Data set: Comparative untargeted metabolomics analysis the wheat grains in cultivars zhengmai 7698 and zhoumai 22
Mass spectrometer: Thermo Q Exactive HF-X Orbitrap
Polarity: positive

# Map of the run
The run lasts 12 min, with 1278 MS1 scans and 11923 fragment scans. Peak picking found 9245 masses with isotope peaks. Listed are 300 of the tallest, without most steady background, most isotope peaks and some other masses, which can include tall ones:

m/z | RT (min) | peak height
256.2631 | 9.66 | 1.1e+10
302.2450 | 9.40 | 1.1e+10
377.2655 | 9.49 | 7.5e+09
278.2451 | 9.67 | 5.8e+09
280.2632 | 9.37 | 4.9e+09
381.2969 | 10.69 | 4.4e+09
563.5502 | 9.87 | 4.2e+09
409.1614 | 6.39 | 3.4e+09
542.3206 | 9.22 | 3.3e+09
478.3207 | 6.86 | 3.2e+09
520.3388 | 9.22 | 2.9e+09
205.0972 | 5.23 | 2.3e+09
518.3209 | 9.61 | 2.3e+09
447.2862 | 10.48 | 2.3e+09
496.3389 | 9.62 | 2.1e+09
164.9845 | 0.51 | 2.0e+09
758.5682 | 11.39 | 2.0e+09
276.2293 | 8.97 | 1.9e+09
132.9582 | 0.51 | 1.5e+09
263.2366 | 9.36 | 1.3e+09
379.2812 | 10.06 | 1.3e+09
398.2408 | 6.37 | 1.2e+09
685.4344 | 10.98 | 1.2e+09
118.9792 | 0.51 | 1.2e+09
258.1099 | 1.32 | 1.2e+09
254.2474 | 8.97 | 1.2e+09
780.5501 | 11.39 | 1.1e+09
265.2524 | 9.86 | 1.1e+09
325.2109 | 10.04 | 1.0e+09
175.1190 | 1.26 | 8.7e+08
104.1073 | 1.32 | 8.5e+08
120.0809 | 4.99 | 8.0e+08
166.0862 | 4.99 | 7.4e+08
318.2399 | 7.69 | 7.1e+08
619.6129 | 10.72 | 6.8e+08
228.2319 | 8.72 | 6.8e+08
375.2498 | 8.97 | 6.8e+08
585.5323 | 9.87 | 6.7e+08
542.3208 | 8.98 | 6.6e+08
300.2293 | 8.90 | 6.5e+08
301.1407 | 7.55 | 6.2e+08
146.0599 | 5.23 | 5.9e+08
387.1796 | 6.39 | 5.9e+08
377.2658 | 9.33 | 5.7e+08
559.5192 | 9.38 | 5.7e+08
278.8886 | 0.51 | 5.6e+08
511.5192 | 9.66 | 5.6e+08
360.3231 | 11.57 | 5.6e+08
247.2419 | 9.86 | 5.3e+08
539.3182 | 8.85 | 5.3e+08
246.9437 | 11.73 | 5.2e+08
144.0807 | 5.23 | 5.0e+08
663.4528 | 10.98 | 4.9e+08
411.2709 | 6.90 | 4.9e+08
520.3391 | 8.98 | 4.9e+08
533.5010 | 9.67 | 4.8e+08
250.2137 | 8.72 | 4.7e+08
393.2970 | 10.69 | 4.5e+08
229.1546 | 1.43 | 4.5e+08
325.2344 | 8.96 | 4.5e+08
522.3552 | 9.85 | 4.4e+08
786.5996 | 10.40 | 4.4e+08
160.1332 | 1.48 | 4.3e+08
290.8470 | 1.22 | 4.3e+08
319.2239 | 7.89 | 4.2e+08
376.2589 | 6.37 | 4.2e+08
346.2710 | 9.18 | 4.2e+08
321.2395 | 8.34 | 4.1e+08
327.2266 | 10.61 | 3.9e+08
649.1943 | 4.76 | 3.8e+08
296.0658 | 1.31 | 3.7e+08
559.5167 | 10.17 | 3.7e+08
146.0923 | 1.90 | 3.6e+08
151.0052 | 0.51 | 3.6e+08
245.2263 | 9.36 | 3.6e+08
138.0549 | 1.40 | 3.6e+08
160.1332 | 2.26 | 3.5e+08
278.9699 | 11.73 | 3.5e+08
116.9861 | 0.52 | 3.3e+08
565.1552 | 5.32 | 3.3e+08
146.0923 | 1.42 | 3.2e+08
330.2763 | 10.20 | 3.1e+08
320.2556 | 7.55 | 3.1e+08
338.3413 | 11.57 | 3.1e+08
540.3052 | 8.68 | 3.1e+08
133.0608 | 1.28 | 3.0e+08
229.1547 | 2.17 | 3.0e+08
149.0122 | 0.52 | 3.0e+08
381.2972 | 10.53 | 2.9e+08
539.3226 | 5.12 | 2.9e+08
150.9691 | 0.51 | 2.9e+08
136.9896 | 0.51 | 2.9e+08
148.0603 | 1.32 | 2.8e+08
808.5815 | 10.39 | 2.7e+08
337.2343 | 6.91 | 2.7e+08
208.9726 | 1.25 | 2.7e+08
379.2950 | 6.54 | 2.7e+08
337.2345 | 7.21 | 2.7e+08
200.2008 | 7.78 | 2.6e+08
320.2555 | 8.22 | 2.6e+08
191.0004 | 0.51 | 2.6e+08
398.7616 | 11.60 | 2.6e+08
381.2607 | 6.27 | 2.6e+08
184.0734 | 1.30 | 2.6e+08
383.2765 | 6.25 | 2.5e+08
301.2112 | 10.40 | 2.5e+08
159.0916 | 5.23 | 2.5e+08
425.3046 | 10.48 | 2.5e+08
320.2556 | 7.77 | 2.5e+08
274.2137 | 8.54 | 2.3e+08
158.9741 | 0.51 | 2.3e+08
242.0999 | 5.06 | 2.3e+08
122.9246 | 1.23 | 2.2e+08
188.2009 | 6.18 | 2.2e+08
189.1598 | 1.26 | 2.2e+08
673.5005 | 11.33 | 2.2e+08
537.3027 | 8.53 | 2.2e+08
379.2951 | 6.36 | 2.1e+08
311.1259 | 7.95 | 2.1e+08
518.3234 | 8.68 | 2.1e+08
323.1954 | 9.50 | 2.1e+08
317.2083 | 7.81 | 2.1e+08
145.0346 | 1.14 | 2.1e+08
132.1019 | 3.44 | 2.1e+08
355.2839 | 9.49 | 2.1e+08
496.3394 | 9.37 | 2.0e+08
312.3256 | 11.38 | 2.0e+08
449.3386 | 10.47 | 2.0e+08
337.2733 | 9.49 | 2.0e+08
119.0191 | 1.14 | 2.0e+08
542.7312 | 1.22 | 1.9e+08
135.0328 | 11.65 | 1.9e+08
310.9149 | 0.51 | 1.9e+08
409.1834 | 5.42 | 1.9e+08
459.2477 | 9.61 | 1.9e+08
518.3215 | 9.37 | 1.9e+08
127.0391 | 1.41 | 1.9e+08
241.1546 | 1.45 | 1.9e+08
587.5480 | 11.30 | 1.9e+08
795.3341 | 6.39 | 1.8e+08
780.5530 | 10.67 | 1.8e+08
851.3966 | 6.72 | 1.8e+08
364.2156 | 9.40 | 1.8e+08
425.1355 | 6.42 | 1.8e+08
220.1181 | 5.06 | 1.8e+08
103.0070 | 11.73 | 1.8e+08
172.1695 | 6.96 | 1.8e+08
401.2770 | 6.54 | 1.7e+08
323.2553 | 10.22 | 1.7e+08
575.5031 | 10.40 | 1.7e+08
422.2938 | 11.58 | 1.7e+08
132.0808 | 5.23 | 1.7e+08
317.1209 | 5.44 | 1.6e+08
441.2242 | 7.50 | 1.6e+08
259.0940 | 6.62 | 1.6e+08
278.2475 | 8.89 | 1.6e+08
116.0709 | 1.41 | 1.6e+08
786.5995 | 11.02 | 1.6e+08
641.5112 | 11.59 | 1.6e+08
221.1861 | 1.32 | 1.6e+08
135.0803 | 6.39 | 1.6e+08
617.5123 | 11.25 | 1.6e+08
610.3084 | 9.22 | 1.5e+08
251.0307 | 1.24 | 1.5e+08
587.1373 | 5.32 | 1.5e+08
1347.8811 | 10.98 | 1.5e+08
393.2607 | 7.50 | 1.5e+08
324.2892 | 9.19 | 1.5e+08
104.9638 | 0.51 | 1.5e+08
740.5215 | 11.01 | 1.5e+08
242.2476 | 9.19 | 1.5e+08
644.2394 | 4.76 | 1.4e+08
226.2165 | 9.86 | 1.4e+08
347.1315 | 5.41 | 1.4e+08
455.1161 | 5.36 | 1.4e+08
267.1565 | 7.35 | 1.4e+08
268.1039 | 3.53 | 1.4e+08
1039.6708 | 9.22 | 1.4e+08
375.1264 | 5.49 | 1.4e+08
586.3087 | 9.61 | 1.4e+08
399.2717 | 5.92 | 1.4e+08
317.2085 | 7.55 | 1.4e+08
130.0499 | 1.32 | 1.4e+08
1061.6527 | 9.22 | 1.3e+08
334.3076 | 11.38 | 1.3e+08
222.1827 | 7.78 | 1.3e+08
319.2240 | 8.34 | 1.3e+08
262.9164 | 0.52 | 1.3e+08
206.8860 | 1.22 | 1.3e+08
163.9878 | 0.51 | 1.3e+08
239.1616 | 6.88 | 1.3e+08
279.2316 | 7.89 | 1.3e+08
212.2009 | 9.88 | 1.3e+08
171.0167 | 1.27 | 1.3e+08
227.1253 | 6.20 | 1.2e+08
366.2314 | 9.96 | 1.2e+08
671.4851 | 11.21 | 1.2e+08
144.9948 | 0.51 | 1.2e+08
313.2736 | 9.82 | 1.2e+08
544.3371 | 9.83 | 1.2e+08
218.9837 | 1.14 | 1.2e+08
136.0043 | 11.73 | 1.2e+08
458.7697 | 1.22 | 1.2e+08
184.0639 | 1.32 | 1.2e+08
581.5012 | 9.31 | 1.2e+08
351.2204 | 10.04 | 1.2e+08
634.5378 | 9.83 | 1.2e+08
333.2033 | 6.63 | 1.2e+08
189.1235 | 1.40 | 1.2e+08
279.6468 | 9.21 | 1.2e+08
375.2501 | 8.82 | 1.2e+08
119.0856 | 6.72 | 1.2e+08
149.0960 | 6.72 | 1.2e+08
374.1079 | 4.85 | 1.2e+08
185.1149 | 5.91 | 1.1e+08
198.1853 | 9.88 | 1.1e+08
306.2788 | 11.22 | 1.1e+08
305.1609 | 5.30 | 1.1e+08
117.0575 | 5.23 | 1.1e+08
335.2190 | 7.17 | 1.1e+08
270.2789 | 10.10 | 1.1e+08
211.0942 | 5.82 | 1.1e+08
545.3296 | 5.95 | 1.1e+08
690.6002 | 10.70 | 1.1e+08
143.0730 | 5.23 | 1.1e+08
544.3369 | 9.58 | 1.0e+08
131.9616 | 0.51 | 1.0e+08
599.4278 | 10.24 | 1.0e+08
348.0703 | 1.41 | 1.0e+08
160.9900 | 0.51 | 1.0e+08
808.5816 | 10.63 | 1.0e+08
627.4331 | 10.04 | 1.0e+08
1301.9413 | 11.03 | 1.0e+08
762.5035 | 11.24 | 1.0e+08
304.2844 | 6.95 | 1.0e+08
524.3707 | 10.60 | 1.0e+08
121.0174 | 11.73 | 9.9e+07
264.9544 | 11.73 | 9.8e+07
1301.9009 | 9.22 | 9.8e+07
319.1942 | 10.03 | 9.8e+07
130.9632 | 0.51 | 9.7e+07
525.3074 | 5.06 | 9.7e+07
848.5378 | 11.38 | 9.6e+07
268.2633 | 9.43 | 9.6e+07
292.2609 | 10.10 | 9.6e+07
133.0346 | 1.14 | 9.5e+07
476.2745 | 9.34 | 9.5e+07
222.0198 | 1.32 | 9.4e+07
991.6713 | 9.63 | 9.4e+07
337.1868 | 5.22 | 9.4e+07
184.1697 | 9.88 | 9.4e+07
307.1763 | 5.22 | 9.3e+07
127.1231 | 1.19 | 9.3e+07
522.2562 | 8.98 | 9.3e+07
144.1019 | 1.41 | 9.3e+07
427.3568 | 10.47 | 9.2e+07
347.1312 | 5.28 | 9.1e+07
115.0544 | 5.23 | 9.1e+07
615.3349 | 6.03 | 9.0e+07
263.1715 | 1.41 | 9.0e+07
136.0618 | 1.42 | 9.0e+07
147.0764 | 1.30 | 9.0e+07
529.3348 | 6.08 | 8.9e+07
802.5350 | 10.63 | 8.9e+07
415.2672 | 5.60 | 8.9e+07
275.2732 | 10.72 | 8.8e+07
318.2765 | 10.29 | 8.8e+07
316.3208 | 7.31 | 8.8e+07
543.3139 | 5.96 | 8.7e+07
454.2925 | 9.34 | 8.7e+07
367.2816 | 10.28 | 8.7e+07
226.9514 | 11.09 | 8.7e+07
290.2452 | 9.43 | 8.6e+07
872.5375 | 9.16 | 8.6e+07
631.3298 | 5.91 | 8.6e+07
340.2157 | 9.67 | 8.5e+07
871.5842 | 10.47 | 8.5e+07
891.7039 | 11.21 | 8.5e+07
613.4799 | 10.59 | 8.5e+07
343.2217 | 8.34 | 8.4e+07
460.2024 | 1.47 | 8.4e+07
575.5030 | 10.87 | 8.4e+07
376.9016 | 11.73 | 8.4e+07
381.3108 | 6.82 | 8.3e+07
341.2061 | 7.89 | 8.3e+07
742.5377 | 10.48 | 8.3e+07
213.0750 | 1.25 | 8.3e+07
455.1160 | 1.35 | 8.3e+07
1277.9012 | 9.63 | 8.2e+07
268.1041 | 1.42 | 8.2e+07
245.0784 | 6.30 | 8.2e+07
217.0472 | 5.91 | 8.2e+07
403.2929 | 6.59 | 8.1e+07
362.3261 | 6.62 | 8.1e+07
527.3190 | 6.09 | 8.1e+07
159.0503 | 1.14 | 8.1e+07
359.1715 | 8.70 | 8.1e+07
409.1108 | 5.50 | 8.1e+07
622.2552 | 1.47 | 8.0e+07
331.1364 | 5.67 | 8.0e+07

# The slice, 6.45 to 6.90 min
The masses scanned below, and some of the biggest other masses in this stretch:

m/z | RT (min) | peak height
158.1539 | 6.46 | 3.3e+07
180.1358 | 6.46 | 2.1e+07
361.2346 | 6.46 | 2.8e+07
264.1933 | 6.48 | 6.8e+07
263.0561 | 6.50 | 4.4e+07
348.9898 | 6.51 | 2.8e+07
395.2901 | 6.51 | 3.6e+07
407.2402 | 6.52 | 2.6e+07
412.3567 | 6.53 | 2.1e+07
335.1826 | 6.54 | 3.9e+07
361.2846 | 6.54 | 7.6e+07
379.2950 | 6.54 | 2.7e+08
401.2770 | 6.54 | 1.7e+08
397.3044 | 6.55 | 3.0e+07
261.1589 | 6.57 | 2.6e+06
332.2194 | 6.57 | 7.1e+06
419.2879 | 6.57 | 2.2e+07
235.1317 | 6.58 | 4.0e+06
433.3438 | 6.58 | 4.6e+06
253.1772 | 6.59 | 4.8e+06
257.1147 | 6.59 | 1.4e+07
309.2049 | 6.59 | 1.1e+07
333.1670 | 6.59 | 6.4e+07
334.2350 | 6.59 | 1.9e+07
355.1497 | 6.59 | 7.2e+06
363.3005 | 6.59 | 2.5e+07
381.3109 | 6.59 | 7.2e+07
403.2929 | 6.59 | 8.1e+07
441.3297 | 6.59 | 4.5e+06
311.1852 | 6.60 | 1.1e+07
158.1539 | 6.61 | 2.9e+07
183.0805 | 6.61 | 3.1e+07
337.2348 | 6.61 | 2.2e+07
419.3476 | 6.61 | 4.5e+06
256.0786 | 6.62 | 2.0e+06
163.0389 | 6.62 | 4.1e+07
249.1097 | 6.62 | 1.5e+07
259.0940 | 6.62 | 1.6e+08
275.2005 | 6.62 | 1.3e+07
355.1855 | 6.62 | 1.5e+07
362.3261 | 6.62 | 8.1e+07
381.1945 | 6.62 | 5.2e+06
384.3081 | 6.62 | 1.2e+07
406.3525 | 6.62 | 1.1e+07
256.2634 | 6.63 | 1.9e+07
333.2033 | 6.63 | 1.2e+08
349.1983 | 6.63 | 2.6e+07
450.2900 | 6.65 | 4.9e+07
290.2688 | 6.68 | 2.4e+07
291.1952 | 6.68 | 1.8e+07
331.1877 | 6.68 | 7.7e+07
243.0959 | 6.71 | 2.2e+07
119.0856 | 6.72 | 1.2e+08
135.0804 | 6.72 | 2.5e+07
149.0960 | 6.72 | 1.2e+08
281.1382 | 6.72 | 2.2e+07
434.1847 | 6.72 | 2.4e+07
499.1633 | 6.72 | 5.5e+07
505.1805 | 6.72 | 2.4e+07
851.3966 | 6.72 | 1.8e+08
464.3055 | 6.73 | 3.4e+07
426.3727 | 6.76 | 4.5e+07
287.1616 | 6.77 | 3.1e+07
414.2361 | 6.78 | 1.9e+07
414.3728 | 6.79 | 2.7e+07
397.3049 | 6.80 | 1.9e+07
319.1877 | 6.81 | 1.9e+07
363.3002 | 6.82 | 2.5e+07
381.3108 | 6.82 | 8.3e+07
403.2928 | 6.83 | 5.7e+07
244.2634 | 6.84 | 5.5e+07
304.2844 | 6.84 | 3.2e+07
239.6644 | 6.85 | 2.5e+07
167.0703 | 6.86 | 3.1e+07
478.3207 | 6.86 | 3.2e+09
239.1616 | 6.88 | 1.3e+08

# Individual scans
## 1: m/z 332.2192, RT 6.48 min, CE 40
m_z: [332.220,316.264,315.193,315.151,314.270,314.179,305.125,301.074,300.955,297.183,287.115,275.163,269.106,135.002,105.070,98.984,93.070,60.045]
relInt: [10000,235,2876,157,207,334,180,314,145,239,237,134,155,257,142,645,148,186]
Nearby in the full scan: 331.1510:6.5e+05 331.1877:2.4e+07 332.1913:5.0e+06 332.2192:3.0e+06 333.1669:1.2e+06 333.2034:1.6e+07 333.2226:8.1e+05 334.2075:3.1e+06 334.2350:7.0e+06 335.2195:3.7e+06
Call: Mass differences fit NH3 to 315.193. Fragments with one fitting formula: 93.070 C7H9+, 60.045 C2H6NO+. Candidate ion formulas, none certain: C15H30N3O5+ 0.29. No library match. The spectrum may be mixed.

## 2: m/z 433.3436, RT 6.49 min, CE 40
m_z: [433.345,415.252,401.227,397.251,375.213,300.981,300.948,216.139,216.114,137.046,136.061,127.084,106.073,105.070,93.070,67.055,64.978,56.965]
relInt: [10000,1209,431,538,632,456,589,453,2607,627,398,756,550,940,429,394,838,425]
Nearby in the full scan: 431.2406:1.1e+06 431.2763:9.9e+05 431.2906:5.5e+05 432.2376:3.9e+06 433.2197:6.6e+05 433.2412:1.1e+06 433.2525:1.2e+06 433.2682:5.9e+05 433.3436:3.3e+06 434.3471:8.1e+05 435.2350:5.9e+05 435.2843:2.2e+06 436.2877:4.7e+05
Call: Ion formula probably C29H46NaO+. Another ion of the same compound would help confirm this. The spectrum may be mixed.

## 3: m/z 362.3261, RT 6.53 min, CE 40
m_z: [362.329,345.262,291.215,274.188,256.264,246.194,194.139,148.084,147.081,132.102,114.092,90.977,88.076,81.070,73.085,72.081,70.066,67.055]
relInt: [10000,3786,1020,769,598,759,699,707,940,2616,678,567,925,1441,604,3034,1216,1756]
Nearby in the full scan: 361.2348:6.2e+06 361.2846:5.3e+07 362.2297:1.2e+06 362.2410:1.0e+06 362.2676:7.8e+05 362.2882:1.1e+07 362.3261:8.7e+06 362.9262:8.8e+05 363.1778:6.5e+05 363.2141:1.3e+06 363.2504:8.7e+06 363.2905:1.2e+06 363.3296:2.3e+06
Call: Ion C20H44NO4+, likely [M]+ of C20H44NO4; structure open. Estimated probability 0.91. Class: Organooxygen compounds. This scan alone may not settle the call. The spectrum may be mixed.
Peak formulas, by exact mass:
362.329 C20H44NO4+ precursor
256.264 C16H34NO+
194.139 C8H20NO4+
132.102 C6H14NO2+
114.092 C6H12NO+
88.076 C4H10NO+
81.070 C6H9+
72.081 C4H10N+
70.066 C4H8N+
67.055 C5H7+
Structure candidates for C20H44NO4 [M]+, most likely first:
CCCCCCCCCCCC[N+](CCO)(CCO)CCOCCO (in silico): 17%
something else: 83%

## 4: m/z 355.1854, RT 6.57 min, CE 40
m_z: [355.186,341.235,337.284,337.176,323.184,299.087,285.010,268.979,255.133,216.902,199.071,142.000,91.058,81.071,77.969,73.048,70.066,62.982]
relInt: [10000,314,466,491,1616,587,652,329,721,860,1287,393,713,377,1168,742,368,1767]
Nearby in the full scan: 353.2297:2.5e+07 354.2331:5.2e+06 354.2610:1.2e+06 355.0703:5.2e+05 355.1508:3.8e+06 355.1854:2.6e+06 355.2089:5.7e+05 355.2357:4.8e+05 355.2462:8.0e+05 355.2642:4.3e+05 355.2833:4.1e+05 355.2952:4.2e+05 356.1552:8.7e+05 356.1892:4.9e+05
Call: Likely calcium adduct ion: CaC17H33NO2S+. This scan alone may not settle the call. Estimated probability 0.82. The spectrum may be mixed.

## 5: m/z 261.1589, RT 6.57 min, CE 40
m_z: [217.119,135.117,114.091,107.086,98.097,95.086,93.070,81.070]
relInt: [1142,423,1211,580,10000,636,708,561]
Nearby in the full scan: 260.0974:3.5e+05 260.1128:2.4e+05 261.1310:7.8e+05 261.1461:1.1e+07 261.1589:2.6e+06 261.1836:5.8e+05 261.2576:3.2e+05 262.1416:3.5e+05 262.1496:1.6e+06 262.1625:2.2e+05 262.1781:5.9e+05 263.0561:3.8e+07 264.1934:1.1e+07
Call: Ion C15H21N2O2+, likely [M+H]+ of C15H20N2O2; structure open. Estimated probability 0.76. The spectrum may be mixed.
Peak formulas, by exact mass:
135.117 C10H15+
114.091 C6H12NO+
107.086 C8H11+
98.097 C6H12N+
95.086 C7H11+
93.070 C7H9+
81.070 C6H9+

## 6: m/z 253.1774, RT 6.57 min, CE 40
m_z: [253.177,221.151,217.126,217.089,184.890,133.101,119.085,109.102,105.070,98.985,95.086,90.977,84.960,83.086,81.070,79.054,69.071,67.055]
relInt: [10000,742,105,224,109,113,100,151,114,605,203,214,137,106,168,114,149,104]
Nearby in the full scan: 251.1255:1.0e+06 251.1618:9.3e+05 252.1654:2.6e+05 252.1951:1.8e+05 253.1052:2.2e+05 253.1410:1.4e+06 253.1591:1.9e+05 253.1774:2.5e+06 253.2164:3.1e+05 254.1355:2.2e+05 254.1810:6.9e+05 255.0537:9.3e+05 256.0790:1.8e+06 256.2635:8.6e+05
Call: Mass differences fit CH4O to 221.151. Fragments with one fitting formula: 83.086 C6H11+, 69.071 C5H9+. No confident formula. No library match.

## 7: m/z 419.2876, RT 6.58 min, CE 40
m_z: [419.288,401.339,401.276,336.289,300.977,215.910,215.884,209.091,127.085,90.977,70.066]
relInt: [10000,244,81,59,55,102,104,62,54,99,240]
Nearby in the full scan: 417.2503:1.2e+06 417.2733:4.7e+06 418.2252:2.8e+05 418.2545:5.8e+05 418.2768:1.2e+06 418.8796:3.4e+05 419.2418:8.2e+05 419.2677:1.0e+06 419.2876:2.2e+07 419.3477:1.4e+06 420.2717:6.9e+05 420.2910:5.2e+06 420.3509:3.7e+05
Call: Ion formula probably C22H40N2NaO4+. Another ion of the same compound would help confirm this.

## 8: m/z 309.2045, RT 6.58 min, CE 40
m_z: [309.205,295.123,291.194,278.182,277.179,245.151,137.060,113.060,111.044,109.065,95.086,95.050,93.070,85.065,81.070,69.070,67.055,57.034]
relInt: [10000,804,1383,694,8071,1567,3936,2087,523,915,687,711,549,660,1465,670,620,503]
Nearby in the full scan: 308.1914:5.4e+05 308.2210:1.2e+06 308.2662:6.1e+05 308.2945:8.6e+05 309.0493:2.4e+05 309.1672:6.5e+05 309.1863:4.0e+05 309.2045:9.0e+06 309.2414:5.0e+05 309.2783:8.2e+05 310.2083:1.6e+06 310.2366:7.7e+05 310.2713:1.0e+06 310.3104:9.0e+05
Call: Mass differences fit H2O to 291.194, CH4O to 277.179. Fragments with one fitting formula: 113.060 C6H9O2+, 109.065 C7H9O+, 95.086 C7H11+, 95.050 C6H7O+, 93.070 C7H9+, 85.065 C5H9O+, 81.070 C6H9+, 69.070 C5H9+, 67.055 C5H7+, 57.034 C3H5O+. No confident formula. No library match.

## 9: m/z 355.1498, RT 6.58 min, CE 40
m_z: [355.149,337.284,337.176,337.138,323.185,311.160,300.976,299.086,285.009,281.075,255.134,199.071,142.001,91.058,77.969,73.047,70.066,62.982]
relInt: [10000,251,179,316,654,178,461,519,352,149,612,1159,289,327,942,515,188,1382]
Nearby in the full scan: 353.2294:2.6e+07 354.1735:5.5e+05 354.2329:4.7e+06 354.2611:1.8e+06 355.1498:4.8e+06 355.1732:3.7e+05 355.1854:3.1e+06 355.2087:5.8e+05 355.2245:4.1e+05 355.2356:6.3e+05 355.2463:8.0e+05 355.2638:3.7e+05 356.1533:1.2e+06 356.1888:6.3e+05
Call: Ion formula probably C16H23N2O7+. The call may need more than this one scan. The spectrum may be mixed.

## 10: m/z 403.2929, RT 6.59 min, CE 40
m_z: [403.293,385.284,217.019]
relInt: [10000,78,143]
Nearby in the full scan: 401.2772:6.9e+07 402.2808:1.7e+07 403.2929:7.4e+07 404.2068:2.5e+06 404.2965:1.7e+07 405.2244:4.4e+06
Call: Ion formula C22H40N2NaO3+; adduct and structure open. This scan alone may not settle the call.

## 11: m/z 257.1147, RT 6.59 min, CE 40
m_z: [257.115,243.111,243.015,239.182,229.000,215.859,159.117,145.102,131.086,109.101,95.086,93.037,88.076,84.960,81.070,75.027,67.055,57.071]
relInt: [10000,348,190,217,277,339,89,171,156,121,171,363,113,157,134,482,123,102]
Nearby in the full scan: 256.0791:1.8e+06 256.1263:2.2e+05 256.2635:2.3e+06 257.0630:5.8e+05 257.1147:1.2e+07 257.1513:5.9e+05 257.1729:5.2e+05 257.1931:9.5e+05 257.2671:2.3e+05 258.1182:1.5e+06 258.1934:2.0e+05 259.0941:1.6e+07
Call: Ion formula probably C14H18NaO3+. Another ion of the same compound would help confirm this.

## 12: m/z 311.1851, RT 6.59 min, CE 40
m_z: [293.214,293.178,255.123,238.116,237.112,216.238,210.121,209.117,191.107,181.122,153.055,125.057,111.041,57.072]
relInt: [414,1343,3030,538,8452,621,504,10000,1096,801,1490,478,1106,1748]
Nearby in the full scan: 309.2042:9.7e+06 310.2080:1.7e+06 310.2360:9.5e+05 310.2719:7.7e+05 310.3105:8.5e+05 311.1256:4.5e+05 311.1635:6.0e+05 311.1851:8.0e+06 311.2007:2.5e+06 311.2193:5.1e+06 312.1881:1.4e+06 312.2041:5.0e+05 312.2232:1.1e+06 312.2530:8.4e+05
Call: Ion C17H27O5+, likely [M+H]+ of C17H26O5; structure open. Estimated probability 0.88. The spectrum may be mixed.
Peak formulas, by exact mass:
255.123 C13H19O5+ (loss of C4H8)
237.112 C13H17O4+ (loss of C4H10O)
209.117 C12H17O3+
191.107 C12H15O2+
181.122 C11H17O2+
153.055 C8H9O3+

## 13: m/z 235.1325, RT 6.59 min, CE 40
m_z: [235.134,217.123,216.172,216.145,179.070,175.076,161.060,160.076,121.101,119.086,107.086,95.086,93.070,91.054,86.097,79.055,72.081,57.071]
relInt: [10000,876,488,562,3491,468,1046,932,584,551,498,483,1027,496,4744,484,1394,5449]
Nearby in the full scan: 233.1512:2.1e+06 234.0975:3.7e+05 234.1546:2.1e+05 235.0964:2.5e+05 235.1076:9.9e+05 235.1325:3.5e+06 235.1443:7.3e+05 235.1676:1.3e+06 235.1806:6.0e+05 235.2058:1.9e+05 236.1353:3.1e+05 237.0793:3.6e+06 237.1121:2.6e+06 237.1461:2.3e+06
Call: Mass differences fit C4H8 to 179.070. Fragments with one fitting formula: 121.101 C9H13+, 119.086 C9H11+, 107.086 C8H11+, 95.086 C7H11+, 93.070 C7H9+, 91.054 C7H7+, 86.097 C5H12N+, 79.055 C6H7+, 72.081 C4H10N+, 57.071 C4H9+. Commonly read as 86.097 (leucine or isoleucine immonium), though other structures fit. No confident formula. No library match. The spectrum may be mixed.

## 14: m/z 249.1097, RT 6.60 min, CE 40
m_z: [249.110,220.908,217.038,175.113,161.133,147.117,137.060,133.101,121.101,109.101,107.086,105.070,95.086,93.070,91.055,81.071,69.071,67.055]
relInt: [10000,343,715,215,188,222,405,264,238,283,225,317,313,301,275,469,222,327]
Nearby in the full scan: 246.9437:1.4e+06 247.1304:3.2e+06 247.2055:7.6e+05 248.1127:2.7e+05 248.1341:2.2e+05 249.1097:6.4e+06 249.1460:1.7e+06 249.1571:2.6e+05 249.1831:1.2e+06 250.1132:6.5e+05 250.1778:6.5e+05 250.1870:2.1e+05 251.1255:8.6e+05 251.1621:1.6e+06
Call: Fragments with one fitting formula: 147.117 C11H15+, 133.101 C10H13+, 121.101 C9H13+, 109.101 C8H13+, 107.086 C8H11+, 105.070 C8H9+, 95.086 C7H11+, 93.070 C7H9+, 91.055 C7H7+, 81.071 C6H9+, 69.071 C5H9+, 67.055 C5H7+. Commonly read as 91.055 (benzyl or tropylium), though other structures fit. No confident formula. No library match.

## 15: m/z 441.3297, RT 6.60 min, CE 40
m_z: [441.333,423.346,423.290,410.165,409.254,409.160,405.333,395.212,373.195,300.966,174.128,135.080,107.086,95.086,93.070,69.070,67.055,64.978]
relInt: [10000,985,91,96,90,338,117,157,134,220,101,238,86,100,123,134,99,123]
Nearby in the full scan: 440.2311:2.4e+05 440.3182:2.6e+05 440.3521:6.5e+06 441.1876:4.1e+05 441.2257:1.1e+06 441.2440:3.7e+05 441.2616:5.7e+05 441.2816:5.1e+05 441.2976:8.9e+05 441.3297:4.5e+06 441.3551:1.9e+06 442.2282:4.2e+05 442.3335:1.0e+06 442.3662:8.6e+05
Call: Fragments with one fitting formula: 174.128 C12H16N+, 107.086 C8H11+, 95.086 C7H11+, 93.070 C7H9+, 69.070 C5H9+, 67.055 C5H7+. No confident formula. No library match. The spectrum may be mixed.

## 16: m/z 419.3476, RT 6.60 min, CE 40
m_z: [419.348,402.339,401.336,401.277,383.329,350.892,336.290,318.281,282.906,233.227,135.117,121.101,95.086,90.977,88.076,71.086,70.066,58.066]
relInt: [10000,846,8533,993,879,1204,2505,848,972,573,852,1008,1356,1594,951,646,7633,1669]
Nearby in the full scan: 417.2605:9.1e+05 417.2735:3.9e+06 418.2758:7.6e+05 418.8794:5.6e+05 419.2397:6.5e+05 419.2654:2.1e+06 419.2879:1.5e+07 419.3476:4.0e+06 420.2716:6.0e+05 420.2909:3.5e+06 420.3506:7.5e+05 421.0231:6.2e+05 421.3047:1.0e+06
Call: Ion formula probably C22H47N2O5+. Another ion of the same compound would help confirm this. Estimated probability 0.65. The spectrum may be mixed.
Peak formulas, by exact mass:
419.348 C22H47N2O5+ precursor
383.329 C22H43N2O3+ (loss of 2 H2O)
336.290 C21H38NO2+
318.281 C21H36NO+
135.117 C10H15+
121.101 C9H13+
95.086 C7H11+
88.076 C4H10NO+
71.086 C5H11+
70.066 C4H8N+
58.066 C3H8N+

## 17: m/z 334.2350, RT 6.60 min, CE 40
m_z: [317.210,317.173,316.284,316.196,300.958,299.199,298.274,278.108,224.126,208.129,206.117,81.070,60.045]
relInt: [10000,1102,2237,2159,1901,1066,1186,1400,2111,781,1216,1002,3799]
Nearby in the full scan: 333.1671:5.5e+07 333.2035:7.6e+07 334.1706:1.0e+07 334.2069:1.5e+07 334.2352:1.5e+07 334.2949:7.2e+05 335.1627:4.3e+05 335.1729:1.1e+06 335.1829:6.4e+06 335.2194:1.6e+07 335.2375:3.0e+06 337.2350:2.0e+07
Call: Mass differences fit NH3 to 317.210. Fragments with one fitting formula: 81.070 C6H9+, 60.045 C2H6NO+. No confident formula. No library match. The spectrum may be mixed.

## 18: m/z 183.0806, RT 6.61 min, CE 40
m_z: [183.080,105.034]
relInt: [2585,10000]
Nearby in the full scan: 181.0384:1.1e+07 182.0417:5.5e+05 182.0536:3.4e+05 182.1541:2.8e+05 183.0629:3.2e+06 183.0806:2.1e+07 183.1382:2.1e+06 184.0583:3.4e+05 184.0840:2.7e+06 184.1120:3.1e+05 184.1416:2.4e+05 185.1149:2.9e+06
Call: Likely Benzophenone, O=C(c1ccccc1)c1ccccc1 (C13H10O, [M+H]+). Estimated probability 0.71. Class: Benzene and substituted derivatives.
Peak formulas, by exact mass:
183.080 C13H11O+ precursor
105.034 C7H5O+ benzoyl
Structure candidates for C13H10O [M+H]+, most likely first:
Benzophenone, O=C(c1ccccc1)c1ccccc1: 71%
something else: 29%

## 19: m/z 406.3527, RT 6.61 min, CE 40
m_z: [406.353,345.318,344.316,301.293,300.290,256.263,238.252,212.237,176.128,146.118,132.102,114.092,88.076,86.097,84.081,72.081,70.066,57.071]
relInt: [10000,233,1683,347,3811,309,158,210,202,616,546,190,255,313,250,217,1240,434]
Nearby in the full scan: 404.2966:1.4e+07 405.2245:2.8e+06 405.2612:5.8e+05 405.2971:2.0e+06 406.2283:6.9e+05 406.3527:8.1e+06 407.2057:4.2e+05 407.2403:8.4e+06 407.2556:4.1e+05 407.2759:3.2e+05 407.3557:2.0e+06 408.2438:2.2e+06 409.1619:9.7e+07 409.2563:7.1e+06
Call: Tentatively CCCCCCCCCCCCN(CCOCCO)CCOCCOCCO or a related isomer (C22H47NO5, [M+H]+). Estimated probability 0.70. Class: Organonitrogen compounds.
Peak formulas, by exact mass:
406.353 C22H48NO5+ precursor
344.316 C20H42NO3+ (loss of C2H6O2)
300.290 C18H38NO2+
256.263 C16H34NO+
212.237 C14H30N+
176.128 C8H18NO3+
146.118 C7H16NO2+
132.102 C6H14NO2+
114.092 C6H12NO+
88.076 C4H10NO+
86.097 C5H12N+
84.081 C5H10N+
72.081 C4H10N+
70.066 C4H8N+
57.071 C4H9+

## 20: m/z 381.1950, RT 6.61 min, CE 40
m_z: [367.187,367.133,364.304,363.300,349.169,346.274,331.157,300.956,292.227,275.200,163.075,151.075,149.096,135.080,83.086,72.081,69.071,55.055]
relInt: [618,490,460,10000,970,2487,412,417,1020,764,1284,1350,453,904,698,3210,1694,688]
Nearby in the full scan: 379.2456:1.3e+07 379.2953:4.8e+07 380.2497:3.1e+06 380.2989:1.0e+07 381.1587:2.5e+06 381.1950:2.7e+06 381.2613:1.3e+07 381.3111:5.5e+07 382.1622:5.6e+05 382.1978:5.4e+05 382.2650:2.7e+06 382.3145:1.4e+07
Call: Fragments with one fitting formula: 83.086 C6H11+, 72.081 C4H10N+, 69.071 C5H9+, 55.055 C4H7+. No confident formula. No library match. The spectrum may be mixed.

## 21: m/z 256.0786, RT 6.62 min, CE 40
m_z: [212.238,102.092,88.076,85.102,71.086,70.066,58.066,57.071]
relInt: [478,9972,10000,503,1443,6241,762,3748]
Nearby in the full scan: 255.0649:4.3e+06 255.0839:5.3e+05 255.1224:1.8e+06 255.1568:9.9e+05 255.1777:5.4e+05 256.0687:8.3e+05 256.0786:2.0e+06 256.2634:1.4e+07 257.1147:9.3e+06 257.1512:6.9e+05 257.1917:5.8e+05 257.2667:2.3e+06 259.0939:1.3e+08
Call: Candidate ion formulas, none certain: C15H14NOS+ 0.84; C9H15NNaO6+ 0.15. Top candidate: [M+H]+ of C15H13NOS. Under C15H14NOS+: assigned ions: 70.066 C4H8N+, 58.066 C3H8N+. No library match. The spectrum may be mixed.

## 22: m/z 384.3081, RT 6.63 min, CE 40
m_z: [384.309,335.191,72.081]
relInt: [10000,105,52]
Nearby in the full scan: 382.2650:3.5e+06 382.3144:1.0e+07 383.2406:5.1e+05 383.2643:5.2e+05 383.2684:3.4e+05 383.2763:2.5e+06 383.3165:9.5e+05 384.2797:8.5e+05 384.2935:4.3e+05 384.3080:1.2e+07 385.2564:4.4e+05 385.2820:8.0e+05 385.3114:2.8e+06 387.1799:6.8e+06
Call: Ion formula C20H43NNaO4+; adduct and structure open. Another ion of the same compound would help confirm this.

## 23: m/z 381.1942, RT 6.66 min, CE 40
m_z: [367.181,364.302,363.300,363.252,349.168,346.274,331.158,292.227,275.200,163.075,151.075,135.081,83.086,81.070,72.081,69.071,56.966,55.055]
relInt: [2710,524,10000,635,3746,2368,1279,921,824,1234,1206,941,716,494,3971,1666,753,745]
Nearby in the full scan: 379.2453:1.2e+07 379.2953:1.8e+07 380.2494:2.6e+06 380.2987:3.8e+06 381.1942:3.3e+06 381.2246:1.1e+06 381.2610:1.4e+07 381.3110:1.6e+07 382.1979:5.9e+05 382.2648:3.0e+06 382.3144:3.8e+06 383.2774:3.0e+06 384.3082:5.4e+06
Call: Mass differences fit CH4O to 349.168. Fragments with one fitting formula: 83.086 C6H11+, 72.081 C4H10N+, 69.071 C5H9+, 55.055 C4H7+. No confident formula. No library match. The spectrum may be mixed.

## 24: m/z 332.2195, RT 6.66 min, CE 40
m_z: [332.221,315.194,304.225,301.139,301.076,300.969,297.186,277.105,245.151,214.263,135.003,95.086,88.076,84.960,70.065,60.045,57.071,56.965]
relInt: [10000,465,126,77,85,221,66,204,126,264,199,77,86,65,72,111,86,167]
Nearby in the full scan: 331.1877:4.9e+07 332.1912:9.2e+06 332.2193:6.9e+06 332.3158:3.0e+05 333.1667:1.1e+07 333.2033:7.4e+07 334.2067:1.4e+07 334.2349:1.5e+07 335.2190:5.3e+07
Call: Mass differences fit NH3 to 315.194. Fragments with one fitting formula: 95.086 C7H11+, 88.076 C4H10NO+, 70.065 C4H8N+, 60.045 C2H6NO+, 57.071 C4H9+. Commonly read as 70.065 (proline immonium), though other structures fit. No confident formula. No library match. The spectrum may be mixed.

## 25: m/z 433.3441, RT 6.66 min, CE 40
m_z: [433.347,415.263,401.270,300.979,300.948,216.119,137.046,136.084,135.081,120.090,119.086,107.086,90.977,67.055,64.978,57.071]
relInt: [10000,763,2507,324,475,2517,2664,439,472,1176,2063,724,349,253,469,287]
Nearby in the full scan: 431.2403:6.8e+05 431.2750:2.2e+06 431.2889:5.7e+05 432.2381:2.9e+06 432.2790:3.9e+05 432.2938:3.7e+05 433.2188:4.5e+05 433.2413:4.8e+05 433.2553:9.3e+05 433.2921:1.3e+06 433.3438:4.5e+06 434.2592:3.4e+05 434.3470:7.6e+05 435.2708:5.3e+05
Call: Ion formula C29H46NaO+; adduct and structure open. Another ion of the same compound would help confirm this.

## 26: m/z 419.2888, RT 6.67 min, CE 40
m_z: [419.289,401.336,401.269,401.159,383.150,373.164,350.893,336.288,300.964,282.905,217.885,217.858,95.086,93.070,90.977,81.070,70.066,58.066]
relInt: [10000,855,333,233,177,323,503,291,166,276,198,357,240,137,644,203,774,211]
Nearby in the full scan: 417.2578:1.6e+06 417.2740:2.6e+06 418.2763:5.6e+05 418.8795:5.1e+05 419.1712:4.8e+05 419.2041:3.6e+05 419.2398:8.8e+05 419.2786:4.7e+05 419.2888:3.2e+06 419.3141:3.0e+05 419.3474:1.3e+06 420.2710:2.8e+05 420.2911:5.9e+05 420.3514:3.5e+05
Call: Ion formula probably C22H40N2NaO4+. Another ion of the same compound would help confirm this. The spectrum may be mixed.

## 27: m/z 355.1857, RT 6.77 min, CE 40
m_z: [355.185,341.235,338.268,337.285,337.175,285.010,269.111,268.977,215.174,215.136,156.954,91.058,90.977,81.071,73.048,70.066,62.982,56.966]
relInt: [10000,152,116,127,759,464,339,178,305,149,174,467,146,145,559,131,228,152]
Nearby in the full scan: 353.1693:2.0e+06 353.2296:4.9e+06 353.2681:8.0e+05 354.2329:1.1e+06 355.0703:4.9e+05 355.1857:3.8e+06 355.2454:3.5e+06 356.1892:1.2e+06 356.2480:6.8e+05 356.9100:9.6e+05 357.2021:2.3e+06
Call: Likely calcium adduct ion: CaC17H33NO2S+. This scan alone may not settle the call. Estimated probability 0.82. The spectrum may be mixed.

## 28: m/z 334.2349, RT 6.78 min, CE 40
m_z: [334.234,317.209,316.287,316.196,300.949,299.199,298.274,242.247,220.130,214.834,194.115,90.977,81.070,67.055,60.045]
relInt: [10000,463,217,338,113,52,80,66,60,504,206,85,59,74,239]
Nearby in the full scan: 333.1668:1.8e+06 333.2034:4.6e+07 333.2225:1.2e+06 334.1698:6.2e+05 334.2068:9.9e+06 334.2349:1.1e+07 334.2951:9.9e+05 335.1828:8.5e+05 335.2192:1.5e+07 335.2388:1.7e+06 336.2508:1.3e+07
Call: Mass differences fit NH3 to 317.209. Fragments with one fitting formula: 81.070 C6H9+, 67.055 C5H7+, 60.045 C2H6NO+. No confident formula. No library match. The spectrum may be mixed.

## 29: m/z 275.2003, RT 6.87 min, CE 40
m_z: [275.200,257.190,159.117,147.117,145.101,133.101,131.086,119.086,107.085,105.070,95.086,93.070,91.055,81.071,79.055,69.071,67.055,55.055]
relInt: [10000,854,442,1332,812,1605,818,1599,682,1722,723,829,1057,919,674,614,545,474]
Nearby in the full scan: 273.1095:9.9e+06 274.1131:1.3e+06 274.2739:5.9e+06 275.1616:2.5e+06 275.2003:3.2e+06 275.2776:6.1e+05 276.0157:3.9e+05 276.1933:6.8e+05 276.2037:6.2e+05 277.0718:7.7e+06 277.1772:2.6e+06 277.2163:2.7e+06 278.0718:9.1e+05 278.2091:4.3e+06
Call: Level 4: C18H27O2+.
Peak formulas, by exact mass:
275.200 C18H27O2+ precursor
257.190 C18H25O+ (loss of H2O)
159.117 C12H15+
147.117 C11H15+
145.101 C11H13+
133.101 C10H13+
131.086 C10H11+
119.086 C9H11+
107.085 C8H11+
105.070 C8H9+
95.086 C7H11+
93.070 C7H9+
91.055 C7H7+
81.071 C6H9+
79.055 C6H7+
69.071 C5H9+
67.055 C5H7+
55.055 C4H7+

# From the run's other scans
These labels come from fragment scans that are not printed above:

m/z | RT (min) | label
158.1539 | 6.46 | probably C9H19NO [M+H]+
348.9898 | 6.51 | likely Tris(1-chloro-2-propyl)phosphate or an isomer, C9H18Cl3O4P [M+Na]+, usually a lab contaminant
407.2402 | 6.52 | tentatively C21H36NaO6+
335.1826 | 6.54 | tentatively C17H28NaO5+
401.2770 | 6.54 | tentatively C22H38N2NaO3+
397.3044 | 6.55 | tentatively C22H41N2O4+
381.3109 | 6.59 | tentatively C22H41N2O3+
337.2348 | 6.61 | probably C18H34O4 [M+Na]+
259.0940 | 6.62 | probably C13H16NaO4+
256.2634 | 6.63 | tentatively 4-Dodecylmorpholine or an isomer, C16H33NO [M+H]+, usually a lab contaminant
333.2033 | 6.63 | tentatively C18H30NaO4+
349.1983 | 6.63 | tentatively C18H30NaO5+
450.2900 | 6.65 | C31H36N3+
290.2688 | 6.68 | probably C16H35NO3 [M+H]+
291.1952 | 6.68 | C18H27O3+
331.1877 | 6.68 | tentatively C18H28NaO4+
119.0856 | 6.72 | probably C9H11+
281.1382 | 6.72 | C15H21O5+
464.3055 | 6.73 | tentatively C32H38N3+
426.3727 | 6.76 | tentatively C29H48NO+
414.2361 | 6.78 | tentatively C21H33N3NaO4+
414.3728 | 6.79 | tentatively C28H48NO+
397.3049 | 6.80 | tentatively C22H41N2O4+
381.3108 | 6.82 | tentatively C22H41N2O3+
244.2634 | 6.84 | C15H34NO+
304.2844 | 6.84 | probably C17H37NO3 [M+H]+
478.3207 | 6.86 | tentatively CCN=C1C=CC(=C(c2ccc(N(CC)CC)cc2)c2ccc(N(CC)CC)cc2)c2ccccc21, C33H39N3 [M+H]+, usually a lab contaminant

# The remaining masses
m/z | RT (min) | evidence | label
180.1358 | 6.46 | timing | probably [M+Na]+ of the molecule that gives 158.1539 (C9H19NO)
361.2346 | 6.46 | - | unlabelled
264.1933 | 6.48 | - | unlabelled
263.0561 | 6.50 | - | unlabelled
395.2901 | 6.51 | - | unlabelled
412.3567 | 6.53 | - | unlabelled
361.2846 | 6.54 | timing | probably [M+H-2H2O]+ of the molecule that gives 397.3044 (tentatively C22H40N2O4)
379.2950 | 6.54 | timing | probably [M+H-H2O]+ of the molecule that gives 397.3044 (tentatively C22H40N2O4)
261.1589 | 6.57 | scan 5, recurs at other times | probably C15H20N2O2 [M+H]+ (the spectrum may be mixed) (perhaps background, or a peak's tail)
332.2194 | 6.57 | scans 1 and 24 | unlabelled
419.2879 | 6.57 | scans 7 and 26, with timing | probably [M+Na]+ of the molecule that gives 397.3044 (tentatively C22H40N2O4)
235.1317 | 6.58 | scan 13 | unlabelled
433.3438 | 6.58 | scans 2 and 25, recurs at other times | tentatively C29H46NaO+ (the spectrum may be mixed) (perhaps background, or a peak's tail)
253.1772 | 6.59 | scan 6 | unlabelled
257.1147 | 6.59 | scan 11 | tentatively C14H18NaO3+
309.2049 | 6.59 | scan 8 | unlabelled
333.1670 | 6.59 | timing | probably [M+Na]+ of the molecule that gives 311.1852 (C17H26O5)
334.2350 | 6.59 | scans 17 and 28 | unlabelled
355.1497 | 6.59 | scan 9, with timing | tentatively C16H23N2O7+ (the spectrum may be mixed), though it may just be [M+2Na-H]+ of the molecule that gives 311.1852 (C17H26O5)
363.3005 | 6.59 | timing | probably [M+H-H2O]+ of the molecule that gives 381.3109 (tentatively C22H40N2O3)
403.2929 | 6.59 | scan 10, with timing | probably [M+Na]+ of the molecule that gives 381.3109 (tentatively C22H40N2O3)
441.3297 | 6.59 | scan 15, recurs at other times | unlabelled (perhaps background, or a peak's tail)
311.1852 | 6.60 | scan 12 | probably C17H26O5 [M+H]+ (the spectrum may be mixed)
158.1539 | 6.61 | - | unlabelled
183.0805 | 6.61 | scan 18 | likely Benzophenone, C13H10O [M+H]+, usually a lab contaminant
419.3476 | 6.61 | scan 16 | tentatively C22H47N2O5+ (the spectrum may be mixed)
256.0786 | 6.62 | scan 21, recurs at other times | unlabelled (perhaps background, or a peak's tail)
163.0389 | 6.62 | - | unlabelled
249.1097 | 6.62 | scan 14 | unlabelled
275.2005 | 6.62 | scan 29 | C18H27O2+
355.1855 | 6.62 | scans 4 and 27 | probably a calcium adduct ion
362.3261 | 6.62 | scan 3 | probably C20H44NO4 [M]+ (the spectrum may be mixed)
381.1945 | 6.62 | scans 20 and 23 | unlabelled
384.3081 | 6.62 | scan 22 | probably C20H43NNaO4+
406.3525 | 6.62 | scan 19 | tentatively CCCCCCCCCCCCN(CCOCCO)CCOCCOCCO or an isomer, C22H47NO5 [M+H]+, usually a lab contaminant
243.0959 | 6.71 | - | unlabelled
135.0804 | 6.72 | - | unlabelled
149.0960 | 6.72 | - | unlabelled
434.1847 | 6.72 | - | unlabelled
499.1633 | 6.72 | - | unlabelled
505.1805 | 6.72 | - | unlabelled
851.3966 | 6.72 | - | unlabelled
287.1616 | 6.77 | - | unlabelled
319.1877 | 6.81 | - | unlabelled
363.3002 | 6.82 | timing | probably [M+H-H2O]+ of the molecule that gives 381.3108 (tentatively C22H40N2O3)
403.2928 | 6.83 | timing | probably [M+Na]+ of the molecule that gives 381.3108 (tentatively C22H40N2O3)
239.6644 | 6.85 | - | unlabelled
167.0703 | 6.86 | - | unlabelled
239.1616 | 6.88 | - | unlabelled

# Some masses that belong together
- At 6.46 min, 2 masses probably come from one molecule, C9H19NO: 158.1539 [M+H]+ and 180.1358 [M+Na]+.
- At 6.55 min, 4 masses probably come from one molecule, C22H40N2O4: 397.3044 [M+H]+, 419.2879 [M+Na]+, 379.2950 [M+H-H2O]+ and 361.2846 [M+H-2H2O]+.
- At 6.59 min, 3 masses probably come from one molecule, C22H40N2O3: 381.3109 [M+H]+, 403.2929 [M+Na]+ and 363.3005 [M+H-H2O]+.
- At 6.60 min, 2 masses probably come from one molecule, C17H26O5: 311.1852 [M+H]+ and 333.1670 [M+Na]+.
- At 6.82 min, 3 masses probably come from one molecule, C22H40N2O3: 381.3108 [M+H]+, 403.2928 [M+Na]+ and 363.3002 [M+H-H2O]+.